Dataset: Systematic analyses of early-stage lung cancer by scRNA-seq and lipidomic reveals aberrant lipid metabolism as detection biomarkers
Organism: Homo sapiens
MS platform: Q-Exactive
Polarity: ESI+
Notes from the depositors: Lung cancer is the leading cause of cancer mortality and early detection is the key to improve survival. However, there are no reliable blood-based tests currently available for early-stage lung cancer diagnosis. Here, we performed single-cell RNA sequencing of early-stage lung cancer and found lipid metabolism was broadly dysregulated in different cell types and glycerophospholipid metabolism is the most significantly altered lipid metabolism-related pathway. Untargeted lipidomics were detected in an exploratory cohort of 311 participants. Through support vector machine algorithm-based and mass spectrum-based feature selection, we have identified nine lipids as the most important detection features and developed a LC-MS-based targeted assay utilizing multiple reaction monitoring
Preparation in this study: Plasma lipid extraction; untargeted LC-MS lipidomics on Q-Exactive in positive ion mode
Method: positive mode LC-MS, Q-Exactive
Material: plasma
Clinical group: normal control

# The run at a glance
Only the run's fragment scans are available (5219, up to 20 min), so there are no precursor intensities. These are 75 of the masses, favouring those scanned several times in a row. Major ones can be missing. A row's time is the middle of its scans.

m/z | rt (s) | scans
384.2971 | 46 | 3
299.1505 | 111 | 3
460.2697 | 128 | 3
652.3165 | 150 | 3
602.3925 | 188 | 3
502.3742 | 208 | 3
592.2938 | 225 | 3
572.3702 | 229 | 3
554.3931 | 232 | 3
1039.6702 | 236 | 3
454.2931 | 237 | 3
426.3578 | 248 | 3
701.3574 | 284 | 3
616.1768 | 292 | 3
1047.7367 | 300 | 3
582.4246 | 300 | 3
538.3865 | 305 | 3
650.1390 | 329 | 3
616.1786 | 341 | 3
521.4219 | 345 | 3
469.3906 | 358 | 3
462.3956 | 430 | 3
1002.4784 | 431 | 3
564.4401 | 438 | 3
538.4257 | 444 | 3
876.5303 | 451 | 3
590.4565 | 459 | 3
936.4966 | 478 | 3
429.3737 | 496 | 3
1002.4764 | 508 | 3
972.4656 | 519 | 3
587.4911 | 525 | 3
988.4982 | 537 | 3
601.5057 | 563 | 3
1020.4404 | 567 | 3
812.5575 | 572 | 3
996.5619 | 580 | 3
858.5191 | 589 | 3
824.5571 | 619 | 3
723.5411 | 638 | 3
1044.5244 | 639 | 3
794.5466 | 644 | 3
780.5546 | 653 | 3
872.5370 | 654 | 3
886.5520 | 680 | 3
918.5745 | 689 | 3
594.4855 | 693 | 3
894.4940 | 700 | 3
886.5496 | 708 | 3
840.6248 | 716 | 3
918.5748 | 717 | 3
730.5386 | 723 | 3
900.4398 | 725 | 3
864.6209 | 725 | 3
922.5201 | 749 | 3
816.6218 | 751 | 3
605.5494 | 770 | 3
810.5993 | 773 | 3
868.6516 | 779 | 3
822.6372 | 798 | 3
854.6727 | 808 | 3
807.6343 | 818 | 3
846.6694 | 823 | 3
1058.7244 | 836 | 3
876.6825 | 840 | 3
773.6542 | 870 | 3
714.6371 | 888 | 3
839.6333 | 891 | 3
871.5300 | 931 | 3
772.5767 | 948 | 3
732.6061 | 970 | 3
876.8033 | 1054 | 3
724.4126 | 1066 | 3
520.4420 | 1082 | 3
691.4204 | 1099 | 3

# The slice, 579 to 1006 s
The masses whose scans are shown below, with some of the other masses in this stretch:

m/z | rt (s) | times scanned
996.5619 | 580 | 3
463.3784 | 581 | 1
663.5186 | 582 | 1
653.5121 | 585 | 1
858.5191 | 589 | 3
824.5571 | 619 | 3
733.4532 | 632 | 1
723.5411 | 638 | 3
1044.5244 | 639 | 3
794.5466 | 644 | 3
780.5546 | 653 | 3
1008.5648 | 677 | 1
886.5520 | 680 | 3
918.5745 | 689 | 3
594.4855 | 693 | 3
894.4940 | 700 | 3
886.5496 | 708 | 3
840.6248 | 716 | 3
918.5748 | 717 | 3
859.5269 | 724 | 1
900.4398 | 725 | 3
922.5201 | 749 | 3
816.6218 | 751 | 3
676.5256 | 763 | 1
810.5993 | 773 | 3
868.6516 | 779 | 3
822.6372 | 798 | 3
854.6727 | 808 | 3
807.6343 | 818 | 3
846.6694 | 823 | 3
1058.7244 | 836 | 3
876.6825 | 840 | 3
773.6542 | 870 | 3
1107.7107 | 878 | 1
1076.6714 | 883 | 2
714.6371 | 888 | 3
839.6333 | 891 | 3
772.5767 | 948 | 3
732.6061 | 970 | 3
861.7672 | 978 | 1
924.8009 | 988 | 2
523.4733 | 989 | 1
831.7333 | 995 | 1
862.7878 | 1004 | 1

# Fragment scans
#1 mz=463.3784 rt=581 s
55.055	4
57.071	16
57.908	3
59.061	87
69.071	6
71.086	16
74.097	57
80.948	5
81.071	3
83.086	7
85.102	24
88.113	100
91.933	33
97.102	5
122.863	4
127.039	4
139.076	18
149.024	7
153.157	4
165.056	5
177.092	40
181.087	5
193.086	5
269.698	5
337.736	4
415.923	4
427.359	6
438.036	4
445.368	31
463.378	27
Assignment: Best ion formula, uncertain: C27H52NaO4+. This ion alone may not settle the call. Much of the strong signal is not assigned to this ion.

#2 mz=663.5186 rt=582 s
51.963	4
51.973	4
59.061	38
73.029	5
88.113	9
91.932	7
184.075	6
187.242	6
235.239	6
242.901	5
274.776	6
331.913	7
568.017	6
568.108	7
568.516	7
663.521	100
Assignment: By mass alone: 88.113 C5H14N+, 73.029 C3H5O2+, 59.061 C2H7N2+. No confident formula. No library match.

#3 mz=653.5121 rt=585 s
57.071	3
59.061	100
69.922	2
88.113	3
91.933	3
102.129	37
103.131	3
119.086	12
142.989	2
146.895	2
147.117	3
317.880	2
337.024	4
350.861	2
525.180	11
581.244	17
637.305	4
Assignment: By mass alone: 119.086 C9H11+, 102.129 C6H16N+, 59.061 C2H7N2+. No confident formula. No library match.

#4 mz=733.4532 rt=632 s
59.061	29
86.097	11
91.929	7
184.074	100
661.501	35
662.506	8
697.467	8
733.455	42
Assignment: By mass alone: 86.097 C5H12N+, 59.061 C2H7N2+. No confident formula. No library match.

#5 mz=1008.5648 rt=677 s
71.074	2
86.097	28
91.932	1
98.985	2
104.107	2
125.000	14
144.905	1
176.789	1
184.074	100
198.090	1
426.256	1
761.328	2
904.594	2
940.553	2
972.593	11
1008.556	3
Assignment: Neutral losses: HCl to 972.593. By mass alone: 86.097 C5H12N+. No confident formula. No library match.

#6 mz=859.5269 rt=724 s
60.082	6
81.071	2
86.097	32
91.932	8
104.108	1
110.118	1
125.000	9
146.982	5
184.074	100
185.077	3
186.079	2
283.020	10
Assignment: By mass alone: 86.097 C5H12N+, 60.082 C3H10N+. No confident formula. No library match.

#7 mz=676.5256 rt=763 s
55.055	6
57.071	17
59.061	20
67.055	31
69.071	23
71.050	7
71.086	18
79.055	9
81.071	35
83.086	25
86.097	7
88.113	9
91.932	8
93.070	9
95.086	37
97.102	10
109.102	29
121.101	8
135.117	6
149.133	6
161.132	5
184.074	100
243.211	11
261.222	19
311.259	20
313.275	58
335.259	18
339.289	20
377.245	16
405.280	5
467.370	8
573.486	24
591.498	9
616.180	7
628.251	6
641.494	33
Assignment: ether phosphatidylcholine; PC O-29:1; C37H74NO7P; [M+H]+.
Peak assignments:
641.494 C37H70O6P+ (loss of H2O + NH3)
405.280 C21H42O5P+
377.245 C19H38O5P+
339.289 C21H39O3+
335.259 C21H35O3+
313.275 C19H37O3+
311.259 C19H35O3+
261.222 C18H29O+
243.211 C18H27+
149.133 C11H17+
135.117 C10H15+
121.101 C9H13+
109.102 C8H13+
97.102 C7H13+
95.086 C7H11+
93.070 C7H9+
88.113 C5H14N+
86.097 C5H12N+
83.086 C6H11+
81.071 C6H9+
79.055 C6H7+
71.086 C5H11+
71.050 C4H7O+
69.071 C5H9+
67.055 C5H7+
57.071 C4H9+
55.055 C4H7+

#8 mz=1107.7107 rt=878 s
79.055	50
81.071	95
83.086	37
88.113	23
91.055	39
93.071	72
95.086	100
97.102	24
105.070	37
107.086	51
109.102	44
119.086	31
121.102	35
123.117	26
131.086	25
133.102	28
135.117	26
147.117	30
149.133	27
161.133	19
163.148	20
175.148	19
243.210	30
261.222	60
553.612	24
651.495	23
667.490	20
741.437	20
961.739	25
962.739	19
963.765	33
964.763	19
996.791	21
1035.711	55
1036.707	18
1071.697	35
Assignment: Neutral losses: 2 H2O to 1071.697. By mass alone: 119.086 C9H11+, 109.102 C8H13+, 107.086 C8H11+, 105.070 C8H9+, 97.102 C7H13+, 95.086 C7H11+, 93.071 C7H9+, 91.055 C7H7+, 88.113 C5H14N+, 83.086 C6H11+, 81.071 C6H9+, 79.055 C6H7+. Possible markers: 91.055 (benzyl or tropylium). No confident formula. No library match.

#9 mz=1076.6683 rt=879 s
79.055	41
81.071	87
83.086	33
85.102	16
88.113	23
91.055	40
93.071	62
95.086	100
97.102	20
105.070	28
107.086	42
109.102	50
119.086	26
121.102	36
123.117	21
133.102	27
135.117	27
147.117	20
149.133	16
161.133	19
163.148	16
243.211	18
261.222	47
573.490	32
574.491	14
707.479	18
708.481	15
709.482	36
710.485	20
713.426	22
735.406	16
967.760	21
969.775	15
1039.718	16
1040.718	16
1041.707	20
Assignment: By mass alone: 123.117 C9H15+, 109.102 C8H13+, 107.086 C8H11+, 105.070 C8H9+, 97.102 C7H13+, 95.086 C7H11+, 93.071 C7H9+, 91.055 C7H7+, 88.113 C5H14N+, 85.102 C6H13+, 83.086 C6H11+, 81.071 C6H9+, 79.055 C6H7+. Possible markers: 91.055 (benzyl or tropylium). No confident formula. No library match.

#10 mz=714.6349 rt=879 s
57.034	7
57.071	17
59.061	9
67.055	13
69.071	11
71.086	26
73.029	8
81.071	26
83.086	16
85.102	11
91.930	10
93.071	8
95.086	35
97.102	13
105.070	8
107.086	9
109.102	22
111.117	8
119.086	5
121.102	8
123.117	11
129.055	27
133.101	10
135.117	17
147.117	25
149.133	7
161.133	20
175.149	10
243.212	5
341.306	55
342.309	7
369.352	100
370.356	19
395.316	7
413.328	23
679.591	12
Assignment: Best ion formula, uncertain: C46H84NO4+. (p = 0.76).
Peak assignments:
395.316 C24H43O4+
369.352 C27H45+
341.306 C21H41O3+
243.212 C18H27+
175.149 C13H19+
161.133 C12H17+
149.133 C11H17+
147.117 C11H15+
135.117 C10H15+
133.101 C10H13+
129.055 C6H9O3+
123.117 C9H15+
121.102 C9H13+
119.086 C9H11+
111.117 C8H15+
109.102 C8H13+
107.086 C8H11+
105.070 C8H9+
97.102 C7H13+
95.086 C7H11+
93.071 C7H9+
85.102 C6H13+
83.086 C6H11+
81.071 C6H9+
73.029 C3H5O2+
71.086 C5H11+
69.071 C5H9+
67.055 C5H7+
57.071 C4H9+
57.034 C3H5O+

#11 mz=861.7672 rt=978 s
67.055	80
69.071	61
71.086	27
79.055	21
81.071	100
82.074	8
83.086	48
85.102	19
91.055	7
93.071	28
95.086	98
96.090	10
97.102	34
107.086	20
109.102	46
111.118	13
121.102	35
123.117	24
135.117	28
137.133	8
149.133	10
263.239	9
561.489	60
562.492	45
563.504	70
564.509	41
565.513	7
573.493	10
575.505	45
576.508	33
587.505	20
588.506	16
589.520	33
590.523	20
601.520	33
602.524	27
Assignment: Composition C53H101N2O6+; not identified further. This ion alone may not settle the call. (p = 0.91).
Peak assignments:
590.523 C37H68NO4+
588.506 C37H66NO4+
573.493 C37H65O4+
263.239 C18H31O+
149.133 C11H17+
137.133 C10H17+
135.117 C10H15+
123.117 C9H15+
121.102 C9H13+
111.118 C8H15+
109.102 C8H13+
107.086 C8H11+
97.102 C7H13+
95.086 C7H11+
93.071 C7H9+
91.055 C7H7+
85.102 C6H13+
83.086 C6H11+
81.071 C6H9+
79.055 C6H7+
71.086 C5H11+
69.071 C5H9+
67.055 C5H7+

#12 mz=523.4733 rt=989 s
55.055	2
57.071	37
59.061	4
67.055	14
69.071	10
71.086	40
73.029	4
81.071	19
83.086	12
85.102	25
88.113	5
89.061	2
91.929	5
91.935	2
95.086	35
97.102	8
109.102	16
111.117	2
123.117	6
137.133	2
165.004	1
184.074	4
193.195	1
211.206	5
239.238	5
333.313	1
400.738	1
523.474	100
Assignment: Composition C33H63O4+; not identified further. (p = 1.00). Class: Glycerolipids.
Peak assignments:
523.474 C33H63O4+ precursor
239.238 C16H31O+
211.206 C14H27O+
137.133 C10H17+
123.117 C9H15+
111.117 C8H15+
109.102 C8H13+
97.102 C7H13+
95.086 C7H11+
85.102 C6H13+
83.086 C6H11+
81.071 C6H9+
73.029 C3H5O2+
71.086 C5H11+
69.071 C5H9+
67.055 C5H7+
57.071 C4H9+
55.055 C4H7+

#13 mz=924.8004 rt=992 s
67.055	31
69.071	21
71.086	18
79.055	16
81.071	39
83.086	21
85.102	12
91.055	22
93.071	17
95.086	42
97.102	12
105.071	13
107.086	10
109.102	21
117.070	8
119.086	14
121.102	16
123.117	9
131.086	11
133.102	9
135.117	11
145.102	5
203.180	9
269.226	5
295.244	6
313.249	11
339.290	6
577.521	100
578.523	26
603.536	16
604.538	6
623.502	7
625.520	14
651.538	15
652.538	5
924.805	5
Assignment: Best ion formula, uncertain: C59H106NO6+.
Peak assignments:
924.805 C59H106NO6+ precursor
652.538 C42H70NO4+
651.538 C43H71O4+
625.520 C41H69O4+
623.502 C41H67O4+
603.536 C39H71O4+
577.521 C37H69O4+
339.290 C21H39O3+
295.244 C22H31+
269.226 C20H29+
203.180 C15H23+
145.102 C11H13+
135.117 C10H15+
133.102 C10H13+
131.086 C10H11+
123.117 C9H15+
121.102 C9H13+
119.086 C9H11+
117.070 C9H9+
109.102 C8H13+
107.086 C8H11+
105.071 C8H9+
97.102 C7H13+
95.086 C7H11+
93.071 C7H9+
91.055 C7H7+
85.102 C6H13+
83.086 C6H11+
81.071 C6H9+
79.055 C6H7+
71.086 C5H11+
69.071 C5H9+
67.055 C5H7+

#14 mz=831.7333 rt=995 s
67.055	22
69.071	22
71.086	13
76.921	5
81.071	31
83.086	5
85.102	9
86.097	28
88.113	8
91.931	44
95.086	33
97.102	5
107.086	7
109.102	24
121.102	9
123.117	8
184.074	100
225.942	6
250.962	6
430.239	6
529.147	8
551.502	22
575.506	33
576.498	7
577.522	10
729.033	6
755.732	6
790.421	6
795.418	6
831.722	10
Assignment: Lipid: SM 43:0;O2 (C48H99N2O6P, [M+H]+).
Peak assignments:
123.117 C9H15+
121.102 C9H13+
109.102 C8H13+
107.086 C8H11+
97.102 C7H13+
95.086 C7H11+
88.113 C5H14N+
86.097 C5H12N+
85.102 C6H13+
83.086 C6H11+
81.071 C6H9+
71.086 C5H11+
69.071 C5H9+
67.055 C5H7+

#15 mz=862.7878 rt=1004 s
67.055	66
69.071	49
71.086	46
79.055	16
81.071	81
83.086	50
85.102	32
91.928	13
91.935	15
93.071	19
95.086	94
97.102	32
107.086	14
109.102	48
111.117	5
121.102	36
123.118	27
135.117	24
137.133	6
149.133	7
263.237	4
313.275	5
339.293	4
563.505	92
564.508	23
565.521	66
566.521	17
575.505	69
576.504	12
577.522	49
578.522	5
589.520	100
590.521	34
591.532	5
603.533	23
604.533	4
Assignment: Composition C54H104NO6+; not identified further. (p = 1.00). Class: Glycerolipids.
Peak assignments:
604.533 C38H70NO4+
603.533 C39H71O4+
589.520 C38H69O4+
577.522 C37H69O4+
576.504 C36H66NO4+
575.505 C37H67O4+
565.521 C36H69O4+
563.505 C36H67O4+
313.275 C19H37O3+
149.133 C11H17+
137.133 C10H17+
135.117 C10H15+
123.118 C9H15+
121.102 C9H13+
111.117 C8H15+
109.102 C8H13+
107.086 C8H11+
97.102 C7H13+
95.086 C7H11+
93.071 C7H9+
85.102 C6H13+
83.086 C6H11+
81.071 C6H9+
79.055 C6H7+
71.086 C5H11+
69.071 C5H9+
67.055 C5H7+

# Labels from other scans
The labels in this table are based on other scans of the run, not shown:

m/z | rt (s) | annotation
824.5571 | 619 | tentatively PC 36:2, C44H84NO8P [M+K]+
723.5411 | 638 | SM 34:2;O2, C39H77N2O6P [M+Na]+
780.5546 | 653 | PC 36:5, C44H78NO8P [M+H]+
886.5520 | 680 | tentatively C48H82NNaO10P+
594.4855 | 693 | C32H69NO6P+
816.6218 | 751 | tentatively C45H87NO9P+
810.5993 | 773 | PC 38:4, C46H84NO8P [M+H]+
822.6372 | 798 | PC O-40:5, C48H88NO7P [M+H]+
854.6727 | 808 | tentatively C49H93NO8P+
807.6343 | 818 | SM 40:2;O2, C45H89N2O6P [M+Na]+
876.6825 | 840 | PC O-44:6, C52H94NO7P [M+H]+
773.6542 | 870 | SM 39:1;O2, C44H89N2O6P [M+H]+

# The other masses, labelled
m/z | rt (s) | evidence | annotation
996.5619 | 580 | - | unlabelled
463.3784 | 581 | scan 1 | tentatively C27H52NaO4+ (the spectrum may be mixed)
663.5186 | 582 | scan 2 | unlabelled
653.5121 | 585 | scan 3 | unlabelled
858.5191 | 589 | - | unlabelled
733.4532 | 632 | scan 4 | unlabelled
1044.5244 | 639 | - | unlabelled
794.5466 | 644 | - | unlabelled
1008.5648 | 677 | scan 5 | unlabelled
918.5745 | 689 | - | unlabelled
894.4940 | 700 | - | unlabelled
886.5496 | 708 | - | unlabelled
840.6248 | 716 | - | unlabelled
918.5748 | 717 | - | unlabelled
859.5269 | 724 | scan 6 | unlabelled
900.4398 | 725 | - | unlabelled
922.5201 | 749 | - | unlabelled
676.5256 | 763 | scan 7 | PC O-29:1, C37H74NO7P [M+H]+
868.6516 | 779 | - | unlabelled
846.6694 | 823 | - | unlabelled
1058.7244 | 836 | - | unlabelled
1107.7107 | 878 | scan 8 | unlabelled
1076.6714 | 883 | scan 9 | unlabelled
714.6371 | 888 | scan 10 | tentatively C46H84NO4+
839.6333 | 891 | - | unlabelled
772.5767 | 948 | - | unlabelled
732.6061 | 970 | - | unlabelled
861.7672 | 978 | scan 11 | probably C53H101N2O6+
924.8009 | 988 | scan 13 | tentatively C59H106NO6+
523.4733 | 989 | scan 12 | C33H63O4+
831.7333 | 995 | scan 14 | SM 43:0;O2, C48H99N2O6P [M+H]+
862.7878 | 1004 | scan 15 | C54H104NO6+